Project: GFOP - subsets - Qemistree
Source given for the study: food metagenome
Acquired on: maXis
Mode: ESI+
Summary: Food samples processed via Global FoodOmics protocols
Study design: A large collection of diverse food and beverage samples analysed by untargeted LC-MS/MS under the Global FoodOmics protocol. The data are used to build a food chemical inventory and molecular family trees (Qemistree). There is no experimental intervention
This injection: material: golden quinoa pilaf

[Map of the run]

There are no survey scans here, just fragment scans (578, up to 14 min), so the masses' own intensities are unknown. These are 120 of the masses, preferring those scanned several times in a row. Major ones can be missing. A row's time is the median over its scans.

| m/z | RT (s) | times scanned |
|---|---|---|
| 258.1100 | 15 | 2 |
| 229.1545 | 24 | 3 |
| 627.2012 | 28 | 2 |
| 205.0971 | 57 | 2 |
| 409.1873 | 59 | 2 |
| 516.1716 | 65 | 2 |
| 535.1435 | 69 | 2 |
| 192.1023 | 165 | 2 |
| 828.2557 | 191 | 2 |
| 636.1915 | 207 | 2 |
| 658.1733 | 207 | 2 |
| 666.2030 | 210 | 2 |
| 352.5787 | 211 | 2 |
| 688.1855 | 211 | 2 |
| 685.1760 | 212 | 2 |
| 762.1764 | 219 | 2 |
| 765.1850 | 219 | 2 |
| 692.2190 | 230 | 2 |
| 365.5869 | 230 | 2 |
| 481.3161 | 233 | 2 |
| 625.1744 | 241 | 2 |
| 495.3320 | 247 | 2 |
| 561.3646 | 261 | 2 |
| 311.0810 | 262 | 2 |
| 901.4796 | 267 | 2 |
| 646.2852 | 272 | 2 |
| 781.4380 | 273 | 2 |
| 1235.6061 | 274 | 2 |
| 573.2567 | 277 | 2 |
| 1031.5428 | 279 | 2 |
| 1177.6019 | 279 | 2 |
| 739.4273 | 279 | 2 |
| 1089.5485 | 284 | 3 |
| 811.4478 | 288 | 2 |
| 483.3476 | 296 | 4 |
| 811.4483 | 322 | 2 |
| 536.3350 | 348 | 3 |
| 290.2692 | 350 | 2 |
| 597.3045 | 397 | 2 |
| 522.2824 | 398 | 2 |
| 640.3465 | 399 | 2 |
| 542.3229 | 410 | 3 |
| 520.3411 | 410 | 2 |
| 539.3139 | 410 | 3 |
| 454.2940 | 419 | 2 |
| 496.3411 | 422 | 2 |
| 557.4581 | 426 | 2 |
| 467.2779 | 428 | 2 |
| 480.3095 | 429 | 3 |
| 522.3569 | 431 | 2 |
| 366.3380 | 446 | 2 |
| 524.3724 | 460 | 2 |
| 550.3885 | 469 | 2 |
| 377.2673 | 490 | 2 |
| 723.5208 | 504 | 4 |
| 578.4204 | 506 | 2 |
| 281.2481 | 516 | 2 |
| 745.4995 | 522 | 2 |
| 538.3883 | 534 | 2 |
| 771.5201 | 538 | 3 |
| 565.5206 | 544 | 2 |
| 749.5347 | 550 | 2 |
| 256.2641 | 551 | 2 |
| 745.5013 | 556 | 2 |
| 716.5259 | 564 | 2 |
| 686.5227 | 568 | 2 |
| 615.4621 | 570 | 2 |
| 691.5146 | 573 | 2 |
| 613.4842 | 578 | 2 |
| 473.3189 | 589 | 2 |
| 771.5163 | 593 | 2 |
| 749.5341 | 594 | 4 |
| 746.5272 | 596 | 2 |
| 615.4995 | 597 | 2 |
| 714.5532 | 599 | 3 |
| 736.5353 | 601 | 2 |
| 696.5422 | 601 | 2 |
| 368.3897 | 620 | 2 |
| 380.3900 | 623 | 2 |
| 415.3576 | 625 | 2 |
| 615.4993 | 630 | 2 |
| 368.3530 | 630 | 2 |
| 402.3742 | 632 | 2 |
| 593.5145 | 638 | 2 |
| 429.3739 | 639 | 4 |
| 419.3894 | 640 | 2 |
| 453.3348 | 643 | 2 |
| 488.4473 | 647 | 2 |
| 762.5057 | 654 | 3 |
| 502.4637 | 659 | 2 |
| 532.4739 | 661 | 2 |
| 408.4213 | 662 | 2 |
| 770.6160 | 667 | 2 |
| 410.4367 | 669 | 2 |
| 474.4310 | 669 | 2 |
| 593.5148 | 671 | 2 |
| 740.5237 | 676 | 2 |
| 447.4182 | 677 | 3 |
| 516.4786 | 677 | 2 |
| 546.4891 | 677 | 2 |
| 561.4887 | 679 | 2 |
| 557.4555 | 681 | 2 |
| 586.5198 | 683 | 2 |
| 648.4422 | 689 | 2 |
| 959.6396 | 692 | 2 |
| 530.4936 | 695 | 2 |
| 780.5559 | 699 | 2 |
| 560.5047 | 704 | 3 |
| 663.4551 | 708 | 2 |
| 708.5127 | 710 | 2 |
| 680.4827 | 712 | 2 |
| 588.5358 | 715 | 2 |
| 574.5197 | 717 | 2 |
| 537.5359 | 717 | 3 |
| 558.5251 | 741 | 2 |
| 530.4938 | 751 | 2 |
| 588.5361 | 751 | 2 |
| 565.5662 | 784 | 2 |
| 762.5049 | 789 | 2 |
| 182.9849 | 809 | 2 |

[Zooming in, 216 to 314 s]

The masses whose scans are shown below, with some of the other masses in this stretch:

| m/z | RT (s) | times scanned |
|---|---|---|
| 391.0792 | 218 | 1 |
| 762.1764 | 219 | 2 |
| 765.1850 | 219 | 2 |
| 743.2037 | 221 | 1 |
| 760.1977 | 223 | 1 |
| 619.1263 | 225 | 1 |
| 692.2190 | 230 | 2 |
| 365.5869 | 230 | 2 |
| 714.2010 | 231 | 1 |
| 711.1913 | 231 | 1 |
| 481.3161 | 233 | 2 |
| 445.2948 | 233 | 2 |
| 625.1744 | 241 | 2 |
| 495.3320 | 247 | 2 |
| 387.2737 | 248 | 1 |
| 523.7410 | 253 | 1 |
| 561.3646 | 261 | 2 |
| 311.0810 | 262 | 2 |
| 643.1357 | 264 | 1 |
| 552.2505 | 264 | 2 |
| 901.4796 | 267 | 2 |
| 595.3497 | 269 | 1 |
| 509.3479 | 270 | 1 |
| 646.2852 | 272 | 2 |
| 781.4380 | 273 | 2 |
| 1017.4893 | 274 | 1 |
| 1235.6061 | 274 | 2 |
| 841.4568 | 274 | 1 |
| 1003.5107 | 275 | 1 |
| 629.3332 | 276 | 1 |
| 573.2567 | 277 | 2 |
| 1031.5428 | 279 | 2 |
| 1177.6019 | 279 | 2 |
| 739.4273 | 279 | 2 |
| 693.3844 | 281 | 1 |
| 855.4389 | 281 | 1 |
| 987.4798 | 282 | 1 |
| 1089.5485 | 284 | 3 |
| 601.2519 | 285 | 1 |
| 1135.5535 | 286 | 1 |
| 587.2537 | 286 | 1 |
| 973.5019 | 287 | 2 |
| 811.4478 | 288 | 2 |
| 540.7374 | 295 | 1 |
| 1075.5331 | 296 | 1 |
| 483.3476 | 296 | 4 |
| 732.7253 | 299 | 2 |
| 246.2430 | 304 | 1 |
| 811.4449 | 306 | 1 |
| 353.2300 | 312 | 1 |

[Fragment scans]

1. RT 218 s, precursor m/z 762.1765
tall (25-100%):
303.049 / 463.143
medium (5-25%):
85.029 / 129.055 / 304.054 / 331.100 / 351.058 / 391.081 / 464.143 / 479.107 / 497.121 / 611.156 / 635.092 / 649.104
Fragments with one fitting formula: 129.055 C6H9O3+, 85.029 C4H5O2+. No formula scored well. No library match.

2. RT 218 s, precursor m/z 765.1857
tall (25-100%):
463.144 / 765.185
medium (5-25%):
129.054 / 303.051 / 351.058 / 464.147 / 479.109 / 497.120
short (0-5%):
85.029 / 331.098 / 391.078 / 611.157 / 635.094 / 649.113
Ion C32H38NaO20+, likely [M+Na]+ of C32H38O20; structure open. (p = 0.96). Class: Flavonoids.
Peaks: 85.029 = C4H5O2+ | 129.054 = C6H9O3+ | 303.051 = C15H11O7+ | 331.098 = C21H15O4+ | 351.058 = C12H15O12+ | 611.157 = C25H32NaO16+ | 765.185 = C32H38NaO20+ (precursor)
Structure candidates for C32H38O20 [M+Na]+, most likely first: 0.08 Helicianeoide B, CC1OC(Oc2c(-c3ccc(O)c(O)c3)oc3cc(O)cc(O)c3c2=O)C(OC2OC(COC3OCC(O)C(O)C3O)C(O)C(O)C2O)C(O)C1O | 0.04 quercetin 3-(2G-xylosylrutinoside), CC1OC(OCC2OC(Oc3c(-c4ccc(O)c(O)c4)oc4cc(O)cc(O)c4c3=O)C(OC3OCC(O)C(O)C3O)C(O)C2O)C(O)C(O)C1O | 0.04 CC1OC(OCC2OC(Oc3c(-c4ccc(O)c(O)c4)oc4cc(O)cc(O)c4c3=O)C(O)C(OC3OCC(O)(CO)C3O)C2O)C(O)C(O)C1O | 0.84 other

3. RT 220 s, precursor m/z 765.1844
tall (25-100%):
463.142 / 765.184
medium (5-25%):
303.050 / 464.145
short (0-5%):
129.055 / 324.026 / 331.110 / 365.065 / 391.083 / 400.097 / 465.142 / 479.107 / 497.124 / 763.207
Ion C32H38NaO20+, likely [M+Na]+ of C32H38O20; structure open. (p = 0.96). Class: Flavonoids.
Peaks: 129.055 = C6H9O3+ | 303.050 = C15H11O7+ | 463.142 = C17H28NaO13+ | 465.142 = C22H25O11+ | 497.124 = C29H21O8+ | 765.184 = C32H38NaO20+ (precursor)
Structure candidates for C32H38O20 [M+Na]+, most likely first: 0.08 Helicianeoide B, CC1OC(Oc2c(-c3ccc(O)c(O)c3)oc3cc(O)cc(O)c3c2=O)C(OC2OC(COC3OCC(O)C(O)C3O)C(O)C(O)C2O)C(O)C1O | 0.04 quercetin 3-(2G-xylosylrutinoside), CC1OC(OCC2OC(Oc3c(-c4ccc(O)c(O)c4)oc4cc(O)cc(O)c4c3=O)C(OC3OCC(O)C(O)C3O)C(O)C2O)C(O)C(O)C1O | 0.04 CC1OC(OCC2OC(Oc3c(-c4ccc(O)c(O)c4)oc4cc(O)cc(O)c4c3=O)C(O)C(OC3OCC(O)(CO)C3O)C2O)C(O)C(O)C1O | 0.84 other

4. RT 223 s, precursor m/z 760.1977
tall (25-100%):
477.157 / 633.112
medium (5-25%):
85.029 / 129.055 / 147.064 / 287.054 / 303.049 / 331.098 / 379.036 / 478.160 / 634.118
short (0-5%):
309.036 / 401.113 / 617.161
Fragments with one fitting formula: 129.055 C6H9O3+, 85.029 C4H5O2+. No formula scored well. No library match.

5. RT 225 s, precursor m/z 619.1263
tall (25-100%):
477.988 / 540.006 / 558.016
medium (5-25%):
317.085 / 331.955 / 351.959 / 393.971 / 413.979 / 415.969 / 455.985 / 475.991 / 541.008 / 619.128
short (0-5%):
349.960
Reads as inorganic or metal-containing ion. (p = 0.80)

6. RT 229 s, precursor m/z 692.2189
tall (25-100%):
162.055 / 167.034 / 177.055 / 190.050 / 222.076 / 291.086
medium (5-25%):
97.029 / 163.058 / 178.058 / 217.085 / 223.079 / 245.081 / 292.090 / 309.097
Best ion formula, uncertain: C32H38NO16+. (p = 0.74).
Peaks: 97.029 = C5H5O2+ | 162.055 = C9H8NO2+ | 167.034 = C8H7O4+ | 177.055 = C10H9O3+ | 190.050 = C10H8NO3+ | 217.085 = C13H13O3+ | 222.076 = C11H12NO4+ | 245.081 = C14H13O4+ | 291.086 = C15H15O6+ | 309.097 = C15H17O7+

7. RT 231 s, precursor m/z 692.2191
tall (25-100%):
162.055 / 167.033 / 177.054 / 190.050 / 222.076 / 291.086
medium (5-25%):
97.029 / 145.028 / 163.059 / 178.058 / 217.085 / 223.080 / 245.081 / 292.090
Best ion formula, uncertain: C32H38NO16+. (p = 0.74).
Peaks: 97.029 = C5H5O2+ | 145.028 = C9H5O2+ | 162.055 = C9H8NO2+ | 167.033 = C8H7O4+ | 177.054 = C10H9O3+ | 190.050 = C10H8NO3+ | 222.076 = C11H12NO4+ | 245.081 = C14H13O4+ | 291.086 = C15H15O6+

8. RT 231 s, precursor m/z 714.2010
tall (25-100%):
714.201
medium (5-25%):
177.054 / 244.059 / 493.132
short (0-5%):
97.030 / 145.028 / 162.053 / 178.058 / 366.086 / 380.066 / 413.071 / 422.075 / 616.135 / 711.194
Best ion formula, uncertain: C32H37NNaO16+. Another ion of the same compound would help confirm this. (p = 0.73).
Peaks: 145.028 = C9H5O2+ | 162.053 = C7H9NNaO2+ | 244.059 = C11H11NNaO4+ | 366.086 = C22H15NaO4+• | 380.066 = C9H18NO15+ | 422.075 = C9H21NNaO16+ | 493.132 = C21H26NaO12+

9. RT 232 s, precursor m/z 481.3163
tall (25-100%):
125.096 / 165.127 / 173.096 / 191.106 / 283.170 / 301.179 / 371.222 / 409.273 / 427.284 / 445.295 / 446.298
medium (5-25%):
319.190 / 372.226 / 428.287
Likely Ecdysterone, CC(C)(O)CCC(O)C(C)(O)C1CCC2(O)C3=CC(=O)C4CC(O)C(O)CC4(C)C3CCC12C or a close isomer (C27H44O7, [M+H]+). (p = 0.74). Class: Steroids and steroid derivatives.
Peaks: 125.096 = C8H13O+ | 165.127 = C11H17O+ | 173.096 = C12H13O+ | 191.106 = C12H15O2+ | 319.190 = C19H27O4+ | 409.273 = C27H37O3+ | 427.284 = C27H39O4+ | 445.295 = C27H41O5+

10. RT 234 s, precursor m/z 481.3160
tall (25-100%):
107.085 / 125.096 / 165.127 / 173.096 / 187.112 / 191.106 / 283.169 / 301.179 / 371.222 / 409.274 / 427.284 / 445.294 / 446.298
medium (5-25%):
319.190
Likely Ecdysterone, CC(C)(O)CCC(O)C(C)(O)C1CCC2(O)C3=CC(=O)C4CC(O)C(O)CC4(C)C3CCC12C or a close isomer (C27H44O7, [M+H]+). (p = 0.74). Class: Steroids and steroid derivatives.
Peaks: 107.085 = C8H11+ | 125.096 = C8H13O+ | 165.127 = C11H17O+ | 173.096 = C12H13O+ | 187.112 = C13H15O+ | 191.106 = C12H15O2+ | 319.190 = C19H27O4+ | 409.274 = C27H37O3+ | 427.284 = C27H39O4+ | 445.294 = C27H41O5+

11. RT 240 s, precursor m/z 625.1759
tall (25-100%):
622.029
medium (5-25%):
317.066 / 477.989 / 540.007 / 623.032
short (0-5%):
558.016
Composition C28H33O16+; not identified further. Much of the strong signal is not assigned to this ion.

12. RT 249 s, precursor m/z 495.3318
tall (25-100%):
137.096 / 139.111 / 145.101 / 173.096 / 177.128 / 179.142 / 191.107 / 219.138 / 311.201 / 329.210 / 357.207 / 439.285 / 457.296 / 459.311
Composition C28H47O7+; not identified further.

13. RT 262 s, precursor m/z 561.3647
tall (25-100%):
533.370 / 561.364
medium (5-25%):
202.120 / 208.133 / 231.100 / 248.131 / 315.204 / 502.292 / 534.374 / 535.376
Precursor loses CO to 533.370, C3H9N to 502.292. No formula scored well. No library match.

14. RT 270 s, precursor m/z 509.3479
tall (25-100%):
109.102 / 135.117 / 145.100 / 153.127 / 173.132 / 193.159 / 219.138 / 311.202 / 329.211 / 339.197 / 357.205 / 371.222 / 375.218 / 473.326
Ion C29H49O7+, likely [M+H]+ of C29H48O7; structure open.

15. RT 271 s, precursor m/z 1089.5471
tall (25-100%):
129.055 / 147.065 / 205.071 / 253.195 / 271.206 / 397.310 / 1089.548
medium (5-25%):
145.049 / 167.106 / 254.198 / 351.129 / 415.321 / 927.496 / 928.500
Tentatively CC(=O)OCC1OC(OC2C(O)C(CO)OC(OC3CCC4(C)C(=CCC5C4CCC4(C)C5CC5OC(O)(CCC(C)COC6OC(C)C(O)C(O)C6O)C(C)C54)C3)C2O)C(O)C(OC2OC(CO)C(O)C(O)C2O)C1O or a related isomer (C53H86O24, [M+H-H2O]+). (p = 0.51). Class: Steroids and steroid derivatives.
Peaks: 129.055 = C6H9O3+ | 145.049 = C6H9O4+ | 147.065 = C6H11O4+ | 167.106 = C10H15O2+ | 205.071 = C8H13O6+ | 253.195 = C19H25+ | 271.206 = C19H27O+ | 351.129 = C14H23O10+ | 397.310 = C27H41O2+ | 415.321 = C27H43O3+ | 927.496 = C47H75O18+ | 928.500 = C47H76O18+• | 1089.548 = C53H85O23+ (precursor)

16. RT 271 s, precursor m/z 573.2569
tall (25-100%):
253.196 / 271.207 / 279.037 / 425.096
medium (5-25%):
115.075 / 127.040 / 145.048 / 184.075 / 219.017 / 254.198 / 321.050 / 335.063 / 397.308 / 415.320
Fragments with one fitting formula: 127.040 C6H7O3+. No formula scored well. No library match.

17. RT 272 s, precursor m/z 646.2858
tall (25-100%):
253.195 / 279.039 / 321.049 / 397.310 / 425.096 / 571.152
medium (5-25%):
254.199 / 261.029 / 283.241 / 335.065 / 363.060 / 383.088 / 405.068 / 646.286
No formula scored well. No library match.

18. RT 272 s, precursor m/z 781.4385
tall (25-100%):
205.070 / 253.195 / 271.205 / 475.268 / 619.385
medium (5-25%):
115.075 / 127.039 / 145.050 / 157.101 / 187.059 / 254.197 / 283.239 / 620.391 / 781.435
Ion C41H65O14+, likely [M+H]+ of C41H64O14; structure open. (p = 0.76).
Peaks: 115.075 = C6H11O2+ | 127.039 = C6H7O3+ | 145.050 = C6H9O4+ | 157.101 = C12H13+ | 205.070 = C8H13O6+ | 253.195 = C19H25+ | 271.205 = C19H27O+ | 475.268 = C27H39O7+ | 619.385 = C35H55O9+ | 620.391 = C35H56O9+• | 781.435 = C41H65O14+ (precursor)

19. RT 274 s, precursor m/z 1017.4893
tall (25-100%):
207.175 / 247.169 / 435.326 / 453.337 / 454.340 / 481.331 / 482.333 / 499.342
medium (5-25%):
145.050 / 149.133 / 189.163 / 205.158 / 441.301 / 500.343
Ion C49H77O22+, likely [M+H]+ of C49H76O22; structure open. (p = 0.88).
Peaks: 145.050 = C6H9O4+ | 149.133 = C11H17+ | 207.175 = C14H23O+ | 247.169 = C16H23O2+ | 435.326 = C30H43O2+ | 441.301 = C28H41O4+ | 453.337 = C30H45O3+ | 481.331 = C31H45O4+ | 499.342 = C31H47O5+
Structure candidates for C49H76O22 [M+H]+, most likely first: 0.07 COC(=O)C1(C)CCC2(C(=O)OC3OC(CO)C(O)C(O)C3O)CCC3(C)C(=CCC4C5(C)CCC(OC6OC(C(=O)O)C(O)C(OC7OC(CO)C(O)C(O)C7O)C6O)C(C)(CO)C5CCC43C)C2C1 (in silico) | 0.06 COC(=O)C1(C)CCC2(C(=O)OC3OC(CO)C(O)C(O)C3O)CCC3(C)C(=CCC4C5(C)CCC(OC6OC(C(=O)O)C(O)C(O)C6OC6OC(CO)C(O)C(O)C6O)C(C)(CO)C5CCC43C)C2C1 (in silico) | 0.87 other

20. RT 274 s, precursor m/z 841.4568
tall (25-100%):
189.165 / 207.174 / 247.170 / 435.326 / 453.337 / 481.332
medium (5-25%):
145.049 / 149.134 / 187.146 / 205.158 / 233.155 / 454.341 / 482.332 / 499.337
Tentatively COC(=O)C1(C)CCC2(C(=O)OC3OC(CO)C(O)C(O)C3O)CCC3(C)C(=CCC4C5(C)CCC(OC6OC(CO)C(O)C(O)C6O)C(C)(CO)C5CCC43C)C2C1 or a related isomer (C43H68O16, [M+H]+). (p = 0.52). Class: Prenol lipids.
Peaks: 145.049 = C6H9O4+ | 205.158 = C14H21O+ | 207.174 = C14H23O+ | 247.170 = C16H23O2+ | 435.326 = C30H43O2+ | 453.337 = C30H45O3+ | 481.332 = C31H45O4+
Structure candidates for C43H68O16 [M+H]+, most likely first: 0.35 COC(=O)C1(C)CCC2(C(=O)OC3OC(CO)C(O)C(O)C3O)CCC3(C)C(=CCC4C5(C)CCC(OC6OC(CO)C(O)C(O)C6O)C(C)(CO)C5CCC43C)C2C1 | 0.04 CC(=O)C12CCC(C)(C)CC1C1=CCC3C4(C)CC(O)C(OC5OC(CO)C(O)C(O)C5OC5OC(CO)C(O)C(O)C5O)C(C)(C(=O)O)C4CCC3(C)C1(CO)CC2 | 0.61 other

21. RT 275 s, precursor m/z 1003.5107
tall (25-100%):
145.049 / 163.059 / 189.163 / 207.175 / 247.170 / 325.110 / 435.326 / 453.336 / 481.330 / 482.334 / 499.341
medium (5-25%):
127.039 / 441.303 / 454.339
Tentatively COC(=O)C1(C)CCC2(C(=O)OC3OC(CO)C(O)C(O)C3O)CCC3(C)C(=CCC4C5(C)CCC(OC6OC(CO)C(O)C(OC7OC(CO)C(O)C(O)C7O)C6O)C(C)(CO)C5CCC43C)C2C1 or a related isomer (C49H78O21, [M+H]+). (p = 0.52).
Peaks: 127.039 = C6H7O3+ | 145.049 = C6H9O4+ | 207.175 = C14H23O+ | 247.170 = C16H23O2+ | 435.326 = C30H43O2+ | 453.336 = C30H45O3+ | 481.330 = C31H45O4+ | 499.341 = C31H47O5+

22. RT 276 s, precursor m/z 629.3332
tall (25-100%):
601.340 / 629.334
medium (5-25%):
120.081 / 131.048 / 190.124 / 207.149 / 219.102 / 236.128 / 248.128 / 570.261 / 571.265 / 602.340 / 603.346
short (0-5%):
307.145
Best ion formula, uncertain: C36H45N4O6+. (p = 0.51).
Peaks: 120.081 = C8H10N+ | 131.048 = C9H7O+ | 190.124 = C12H16NO+ | 207.149 = C12H19N2O+ | 219.102 = C13H15O3+ | 236.128 = C13H18NO3+ | 248.128 = C14H18NO3+ | 307.145 = C19H19N2O2+ | 570.261 = C33H36N3O6+ | 601.340 = C35H45N4O5+ | 629.334 = C36H45N4O6+ (precursor)

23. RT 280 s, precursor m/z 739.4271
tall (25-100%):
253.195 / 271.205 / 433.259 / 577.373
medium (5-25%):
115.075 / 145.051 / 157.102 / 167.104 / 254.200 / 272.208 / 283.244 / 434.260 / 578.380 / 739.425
Tentatively CC(CCC1(O)OC2CC3C4CC=C5CC(OC6OC(CO)C(O)C(O)C6O)CCC5(C)C4CCC3(C)C2C1C)COC1OC(CO)C(O)C(O)C1O or a related isomer (C39H64O14, [M+H-H2O]+). (p = 0.51). Class: Steroids and steroid derivatives.
Peaks: 115.075 = C6H11O2+ | 157.102 = C12H13+ | 253.195 = C19H25+ | 271.205 = C19H27O+ | 433.259 = C25H37O6+ | 577.373 = C33H53O8+ | 578.380 = C33H54O8+• | 739.425 = C39H63O13+ (precursor)
Structure candidates, most likely first: 0.13 CC(CCC1(O)OC2CC3C4CC=C5CC(OC6OC(CO)C(O)C(O)C6O)CCC5(C)C4CCC3(C)C2C1C)COC1OC(CO)C(O)C(O)C1O as [M+H-H2O]+ | 0.13 Funkioside C, CC1CCC2(OC1)OC1CC3C4CC=C5CC(OC6OC(CO)C(OC7OC(CO)C(O)C(O)C7O)C(O)C6O)CCC5(C)C4CCC3(C)C1C2C as [M+H]+ | 0.07 Melongoside F, CC1CCC2(OC1)OC1CC3C4CC=C5CC(OC6OC(CO)C(O)C(O)C6OC6OC(CO)C(O)C(O)C6O)CCC5(C)C4CCC3(C)C1C2C as [M+H]+ | 0.04 CC1CCC2(OC1)OC1CC3C4CC=C5CC(OC6OC(CO)C(O)C(OC7OC(CO)C(O)C(O)C7O)C6O)CCC5(C)C4CCC3(C)C1C2C as [M+H]+ | 0.63 other

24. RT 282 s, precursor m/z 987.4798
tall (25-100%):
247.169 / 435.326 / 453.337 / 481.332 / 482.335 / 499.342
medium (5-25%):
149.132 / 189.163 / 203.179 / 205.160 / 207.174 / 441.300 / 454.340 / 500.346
Tentatively COC(=O)C1(C)CCC2(C(=O)OC3OC(CO)C(O)C(O)C3O)CCC3(C)C(=CCC4C5(C)CCC(OC6OC(C(=O)O)C(O)C(OC7OCC(O)C(O)C7O)C6O)C(C)(CO)C5CCC43C)C2C1 or a related isomer (C48H74O21, [M+H]+). (p = 0.52). Class: Prenol lipids.
Peaks: 149.132 = C11H17+ | 203.179 = C15H23+ | 207.174 = C14H23O+ | 247.169 = C16H23O2+ | 435.326 = C30H43O2+ | 441.300 = C28H41O4+ | 453.337 = C30H45O3+ | 481.332 = C31H45O4+ | 499.342 = C31H47O5+
Structure candidates for C48H74O21 [M+H]+, most likely first: 0.21 COC(=O)C1(C)CCC2(C(=O)OC3OC(CO)C(O)C(O)C3O)CCC3(C)C(=CCC4C5(C)CCC(OC6OC(C(=O)O)C(O)C(OC7OCC(O)C(O)C7O)C6O)C(C)(CO)C5CCC43C)C2C1 | 0.03 COC(=O)C1(C)CCC2(C(=O)OC3OC(CO)C(O)C(O)C3O)CCC3(C)C(=CCC4C5(C)CCC(OC6OC(C(=O)O)C(O)C(O)C6OC6OCC(O)C(O)C6O)C(C)(CO)C5CCC43C)C2C1 (in silico) | 0.03 COC(=O)C1(C)CCC2(C(=O)OC3OC(CO)C(O)C(O)C3O)CCC3(C)C(=CCC4C5(C)CCC(OC6OC(C(=O)O)C(OC7OCC(O)C(O)C7O)C(O)C6O)C(C)(CO)C5CCC43C)C2C1 (in silico) | 0.73 other

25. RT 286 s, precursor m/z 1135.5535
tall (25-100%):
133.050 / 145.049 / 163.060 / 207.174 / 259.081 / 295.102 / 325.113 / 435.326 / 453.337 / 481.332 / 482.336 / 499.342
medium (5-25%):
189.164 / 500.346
Tentatively COC(=O)C1(C)CCC2(C(=O)OC3OC(CO)C(O)C(O)C3O)CCC3(C)C(=CCC4C5(C)CCC(OC6OCC(O)C(OC7OC(CO)C(O)C(O)C7OC7OC(CO)C(O)C(O)C7O)C6O)C(C)(CO)C5CCC43C)C2C1 or a related isomer (C54H86O25, [M+H]+). (p = 0.52). Class: Prenol lipids.
Peaks: 133.050 = C5H9O4+ | 145.049 = C6H9O4+ | 163.060 = C6H11O5+ | 189.164 = C14H21+ | 207.174 = C14H23O+ | 259.081 = C11H15O7+ | 295.102 = C11H19O9+ | 325.113 = C12H21O10+ | 435.326 = C30H43O2+ | 453.337 = C30H45O3+ | 481.332 = C31H45O4+ | 499.342 = C31H47O5+

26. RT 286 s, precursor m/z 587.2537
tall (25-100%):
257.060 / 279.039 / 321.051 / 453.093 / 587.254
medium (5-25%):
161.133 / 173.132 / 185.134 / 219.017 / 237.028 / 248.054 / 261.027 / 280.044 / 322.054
Fragments with one fitting formula: 173.132 C13H17+, 161.133 C12H17+. No formula scored well. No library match.

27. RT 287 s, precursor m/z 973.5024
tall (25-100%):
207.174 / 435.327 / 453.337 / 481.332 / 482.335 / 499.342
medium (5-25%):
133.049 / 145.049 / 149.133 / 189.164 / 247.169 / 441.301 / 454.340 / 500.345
Ion C48H77O20+, likely [M+H]+ of C48H76O20; structure open. (p = 0.98). Class: Prenol lipids.
Peaks: 133.049 = C5H9O4+ | 145.049 = C6H9O4+ | 149.133 = C11H17+ | 189.164 = C14H21+ | 207.174 = C14H23O+ | 247.169 = C16H23O2+ | 435.327 = C30H43O2+ | 441.301 = C28H41O4+ | 453.337 = C30H45O3+ | 481.332 = C31H45O4+ | 499.342 = C31H47O5+
Structure candidates for C48H76O20 [M+H]+, most likely first: 0.15 Esculentoside L, COC(=O)C1(C)CCC2(C(=O)OC3OC(CO)C(O)C(O)C3O)CCC3(C)C(=CCC4C5(C)CCC(OC6OCC(OC7OC(CO)C(O)C(O)C7O)C(O)C6O)C(C)(CO)C5CCC43C)C2C1 | 0.03 COC(=O)C1(C)CCC2(C(=O)OC3OC(CO)C(O)C(O)C3O)CCC3(C)C(=CCC4C5(C)CCC(OC6OCC(O)C(OC7OC(CO)C(O)C(O)C7O)C6O)C(C)(CO)C5CCC43C)C2C1 | 0.03 COC(=O)C1(C)CCC2(C(=O)OC3OC(CO)C(O)C(O)C3O)CCC3(C)C(=CCC4C5(C)CCC(OC6OCC(O)C(O)C6OC6OC(CO)C(O)C(O)C6O)C(C)(CO)C5CCC43C)C2C1 | 0.79 other

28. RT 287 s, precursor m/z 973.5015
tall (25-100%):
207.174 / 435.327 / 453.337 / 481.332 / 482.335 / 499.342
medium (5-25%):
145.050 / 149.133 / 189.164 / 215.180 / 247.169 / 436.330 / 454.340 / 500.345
Ion C48H77O20+, likely [M+H]+ of C48H76O20; structure open. (p = 0.98). Class: Prenol lipids.
Peaks: 145.050 = C6H9O4+ | 149.133 = C11H17+ | 189.164 = C14H21+ | 207.174 = C14H23O+ | 215.180 = C16H23+ | 247.169 = C16H23O2+ | 435.327 = C30H43O2+ | 453.337 = C30H45O3+ | 481.332 = C31H45O4+ | 499.342 = C31H47O5+
Structure candidates for C48H76O20 [M+H]+, most likely first: 0.15 Esculentoside L, COC(=O)C1(C)CCC2(C(=O)OC3OC(CO)C(O)C(O)C3O)CCC3(C)C(=CCC4C5(C)CCC(OC6OCC(OC7OC(CO)C(O)C(O)C7O)C(O)C6O)C(C)(CO)C5CCC43C)C2C1 | 0.03 COC(=O)C1(C)CCC2(C(=O)OC3OC(CO)C(O)C(O)C3O)CCC3(C)C(=CCC4C5(C)CCC(OC6OCC(O)C(OC7OC(CO)C(O)C(O)C7O)C6O)C(C)(CO)C5CCC43C)C2C1 | 0.03 COC(=O)C1(C)CCC2(C(=O)OC3OC(CO)C(O)C(O)C3O)CCC3(C)C(=CCC4C5(C)CCC(OC6OCC(O)C(O)C6OC6OC(CO)C(O)C(O)C6O)C(C)(CO)C5CCC43C)C2C1 | 0.79 other

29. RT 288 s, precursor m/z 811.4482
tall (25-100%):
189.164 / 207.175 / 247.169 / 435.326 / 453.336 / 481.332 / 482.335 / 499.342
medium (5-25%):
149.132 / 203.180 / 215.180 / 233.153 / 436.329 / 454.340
Tentatively Esculentoside C, COC(=O)C1(C)CCC2(C(=O)O)CCC3(C)C(=CCC4C5(C)CCC(OC6OCC(OC7OC(CO)C(O)C(O)C7O)C(O)C6O)C(C)(CO)C5CCC43C)C2C1 or a related isomer (C42H66O15, [M+H]+). (p = 0.52). Class: Prenol lipids.
Peaks: 149.132 = C11H17+ | 189.164 = C14H21+ | 203.180 = C15H23+ | 207.175 = C14H23O+ | 215.180 = C16H23+ | 233.153 = C15H21O2+ | 247.169 = C16H23O2+ | 435.326 = C30H43O2+ | 453.336 = C30H45O3+ | 481.332 = C31H45O4+ | 499.342 = C31H47O5+
Structure candidates for C42H66O15 [M+H]+, most likely first: 0.13 Esculentoside C, COC(=O)C1(C)CCC2(C(=O)O)CCC3(C)C(=CCC4C5(C)CCC(OC6OCC(OC7OC(CO)C(O)C(O)C7O)C(O)C6O)C(C)(CO)C5CCC43C)C2C1 | 0.13 COC(=O)C1(C)CCC2(C(=O)OC3OC(CO)C(O)C(O)C3O)CCC3(C)C(=CCC4C5(C)CCC(OC6OCC(O)C(O)C6O)C(C)(CO)C5CCC43C)C2C1 | 0.07 COC(=O)C1(C)CCC2(C(=O)O)CCC3(C)C(=CCC4C5(C)CCC(OC6OCC(O)C(O)C6OC6OC(CO)C(O)C(O)C6O)C(C)(CO)C5CCC43C)C2C1 | 0.67 other

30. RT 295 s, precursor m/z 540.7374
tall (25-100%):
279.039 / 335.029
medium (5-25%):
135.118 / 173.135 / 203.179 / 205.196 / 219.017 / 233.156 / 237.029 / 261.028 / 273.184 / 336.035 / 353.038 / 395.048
Fragments with one fitting formula: 135.118 C10H15+. No formula scored well. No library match.

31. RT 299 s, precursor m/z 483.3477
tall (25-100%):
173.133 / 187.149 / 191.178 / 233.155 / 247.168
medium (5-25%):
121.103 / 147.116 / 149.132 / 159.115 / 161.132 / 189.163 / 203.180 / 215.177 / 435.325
Fragments with one fitting formula: 173.133 C13H17+, 161.132 C12H17+. No formula scored well. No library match.

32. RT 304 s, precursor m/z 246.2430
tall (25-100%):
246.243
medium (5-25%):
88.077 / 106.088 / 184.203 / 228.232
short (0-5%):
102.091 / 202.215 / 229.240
Composition C14H32NO2+; not identified further. A better scan would help confirm this.

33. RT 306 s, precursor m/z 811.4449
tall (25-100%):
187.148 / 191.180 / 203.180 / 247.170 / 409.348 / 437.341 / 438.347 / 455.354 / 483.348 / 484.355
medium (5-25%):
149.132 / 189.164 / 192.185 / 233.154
Ion C42H67O15+, likely [M+H]+ of C42H66O15; structure open. (p = 0.74).
Peaks: 149.132 = C11H17+ | 187.148 = C14H19+ | 189.164 = C14H21+ | 191.180 = C14H23+ | 203.180 = C15H23+ | 233.154 = C15H21O2+ | 247.170 = C16H23O2+ | 409.348 = C29H45O+ | 437.341 = C30H45O2+ | 455.354 = C30H47O3+ | 483.348 = C31H47O4+ | 484.355 = C31H48O4+•

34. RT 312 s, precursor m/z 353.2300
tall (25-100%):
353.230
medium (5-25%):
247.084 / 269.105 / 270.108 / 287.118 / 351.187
Best ion formula, uncertain: C18H34NaO5+. A better scan would help confirm this.

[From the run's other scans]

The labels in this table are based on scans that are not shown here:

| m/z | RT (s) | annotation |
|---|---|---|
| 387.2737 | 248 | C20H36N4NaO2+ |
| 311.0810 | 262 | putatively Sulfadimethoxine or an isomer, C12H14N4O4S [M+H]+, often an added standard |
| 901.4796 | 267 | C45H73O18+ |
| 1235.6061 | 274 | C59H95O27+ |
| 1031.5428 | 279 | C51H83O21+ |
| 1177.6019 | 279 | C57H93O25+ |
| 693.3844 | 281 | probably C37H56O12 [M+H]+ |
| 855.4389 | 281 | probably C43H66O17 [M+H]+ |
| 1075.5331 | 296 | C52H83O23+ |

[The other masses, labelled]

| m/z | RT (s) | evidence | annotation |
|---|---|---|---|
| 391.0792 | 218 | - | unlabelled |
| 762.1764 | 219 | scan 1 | unlabelled |
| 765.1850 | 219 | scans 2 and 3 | probably C32H38O20 [M+Na]+ |
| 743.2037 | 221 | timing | probably [M+H]+ of the molecule that gives 765.1850 (C32H38O20) |
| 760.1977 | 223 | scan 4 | unlabelled |
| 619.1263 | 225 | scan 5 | probably an inorganic or metal-containing ion |
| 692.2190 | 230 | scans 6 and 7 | tentatively C32H38NO16+ |
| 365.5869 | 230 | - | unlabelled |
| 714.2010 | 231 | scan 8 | tentatively C32H37NNaO16+ |
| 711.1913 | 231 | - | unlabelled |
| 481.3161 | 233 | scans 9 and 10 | likely Ecdysterone or an isomer, C27H44O7 [M+H]+ |
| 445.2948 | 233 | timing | probably [M+H-2H2O]+ of the molecule that gives 481.3161 (likely Ecdysterone or an isomer) |
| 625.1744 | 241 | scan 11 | probably C28H33O16+ (the spectrum may be mixed) |
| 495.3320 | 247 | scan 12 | probably C28H47O7+ |
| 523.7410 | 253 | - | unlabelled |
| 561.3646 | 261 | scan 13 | unlabelled |
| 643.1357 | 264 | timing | probably [2M+Na]+ of the molecule that gives 311.0810 (putatively Sulfadimethoxine or an isomer), often an added standard |
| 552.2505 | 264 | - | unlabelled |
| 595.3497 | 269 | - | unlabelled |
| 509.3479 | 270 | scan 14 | probably C29H48O7 [M+H]+ |
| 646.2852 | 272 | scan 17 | unlabelled |
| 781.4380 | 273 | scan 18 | probably C41H64O14 [M+H]+ |
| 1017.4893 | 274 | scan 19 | probably C49H76O22 [M+H]+ |
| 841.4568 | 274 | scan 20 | tentatively COC(=O)C1(C)CCC2(C(=O)OC3OC(CO)C(O)C(O)C3O)CCC3(C)C(=CCC4C5(C)CCC(OC6OC(CO)C(O)C(O)C6O)C(C)(CO)C5CCC43C)C2C1 or an isomer, C43H68O16 [M+H]+ |
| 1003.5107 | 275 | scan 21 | tentatively COC(=O)C1(C)CCC2(C(=O)OC3OC(CO)C(O)C(O)C3O)CCC3(C)C(=CCC4C5(C)CCC(OC6OC(CO)C(O)C(OC7OC(CO)C(O)C(O)C7O)C6O)C(C)(CO)C5CCC43C)C2C1 or an isomer, C49H78O21 [M+H]+ |
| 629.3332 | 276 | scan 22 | tentatively C36H45N4O6+ |
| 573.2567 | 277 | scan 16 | unlabelled |
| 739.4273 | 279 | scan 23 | tentatively CC(CCC1(O)OC2CC3C4CC=C5CC(OC6OC(CO)C(O)C(O)C6O)CCC5(C)C4CCC3(C)C2C1C)COC1OC(CO)C(O)C(O)C1O or an isomer, C39H64O14 [M+H-H2O]+ |
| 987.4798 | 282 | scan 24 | tentatively COC(=O)C1(C)CCC2(C(=O)OC3OC(CO)C(O)C(O)C3O)CCC3(C)C(=CCC4C5(C)CCC(OC6OC(C(=O)O)C(O)C(OC7OCC(O)C(O)C7O)C6O)C(C)(CO)C5CCC43C)C2C1 or an isomer, C48H74O21 [M+H]+ |
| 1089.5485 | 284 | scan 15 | tentatively CC(=O)OCC1OC(OC2C(O)C(CO)OC(OC3CCC4(C)C(=CCC5C4CCC4(C)C5CC5OC(O)(CCC(C)COC6OC(C)C(O)C(O)C6O)C(C)C54)C3)C2O)C(O)C(OC2OC(CO)C(O)C(O)C2O)C1O or an isomer, C53H86O24 [M+H-H2O]+ |
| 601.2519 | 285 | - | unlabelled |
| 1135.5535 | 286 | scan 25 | tentatively COC(=O)C1(C)CCC2(C(=O)OC3OC(CO)C(O)C(O)C3O)CCC3(C)C(=CCC4C5(C)CCC(OC6OCC(O)C(OC7OC(CO)C(O)C(O)C7OC7OC(CO)C(O)C(O)C7O)C6O)C(C)(CO)C5CCC43C)C2C1 or an isomer, C54H86O25 [M+H]+ |
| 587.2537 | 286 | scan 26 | unlabelled |
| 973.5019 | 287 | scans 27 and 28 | probably C48H76O20 [M+H]+ |
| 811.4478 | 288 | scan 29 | tentatively Esculentoside C or an isomer, C42H66O15 [M+H]+ |
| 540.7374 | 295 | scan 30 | unlabelled |
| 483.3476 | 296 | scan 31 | unlabelled |
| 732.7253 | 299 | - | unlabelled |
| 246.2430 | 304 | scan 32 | probably C14H32NO2+ |
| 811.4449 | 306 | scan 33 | probably C42H66O15 [M+H]+ |
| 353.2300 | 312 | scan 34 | tentatively C18H34NaO5+ |

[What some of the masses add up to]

- At 219 s, 2 masses probably come from one molecule, C32H38O20: 765.1850 [M+Na]+ and 743.2037 [M+H]+.
- At 233 s, 2 masses probably come from one molecule, likely Ecdysterone or an isomer (C27H44O7): 481.3161 [M+H]+ and 445.2948 [M+H-2H2O]+.
- At 262 s, 2 masses probably come from one molecule, putatively Sulfadimethoxine or an isomer (C12H14N4O4S), often an added standard: 311.0810 [M+H]+ and 643.1357 [2M+Na]+.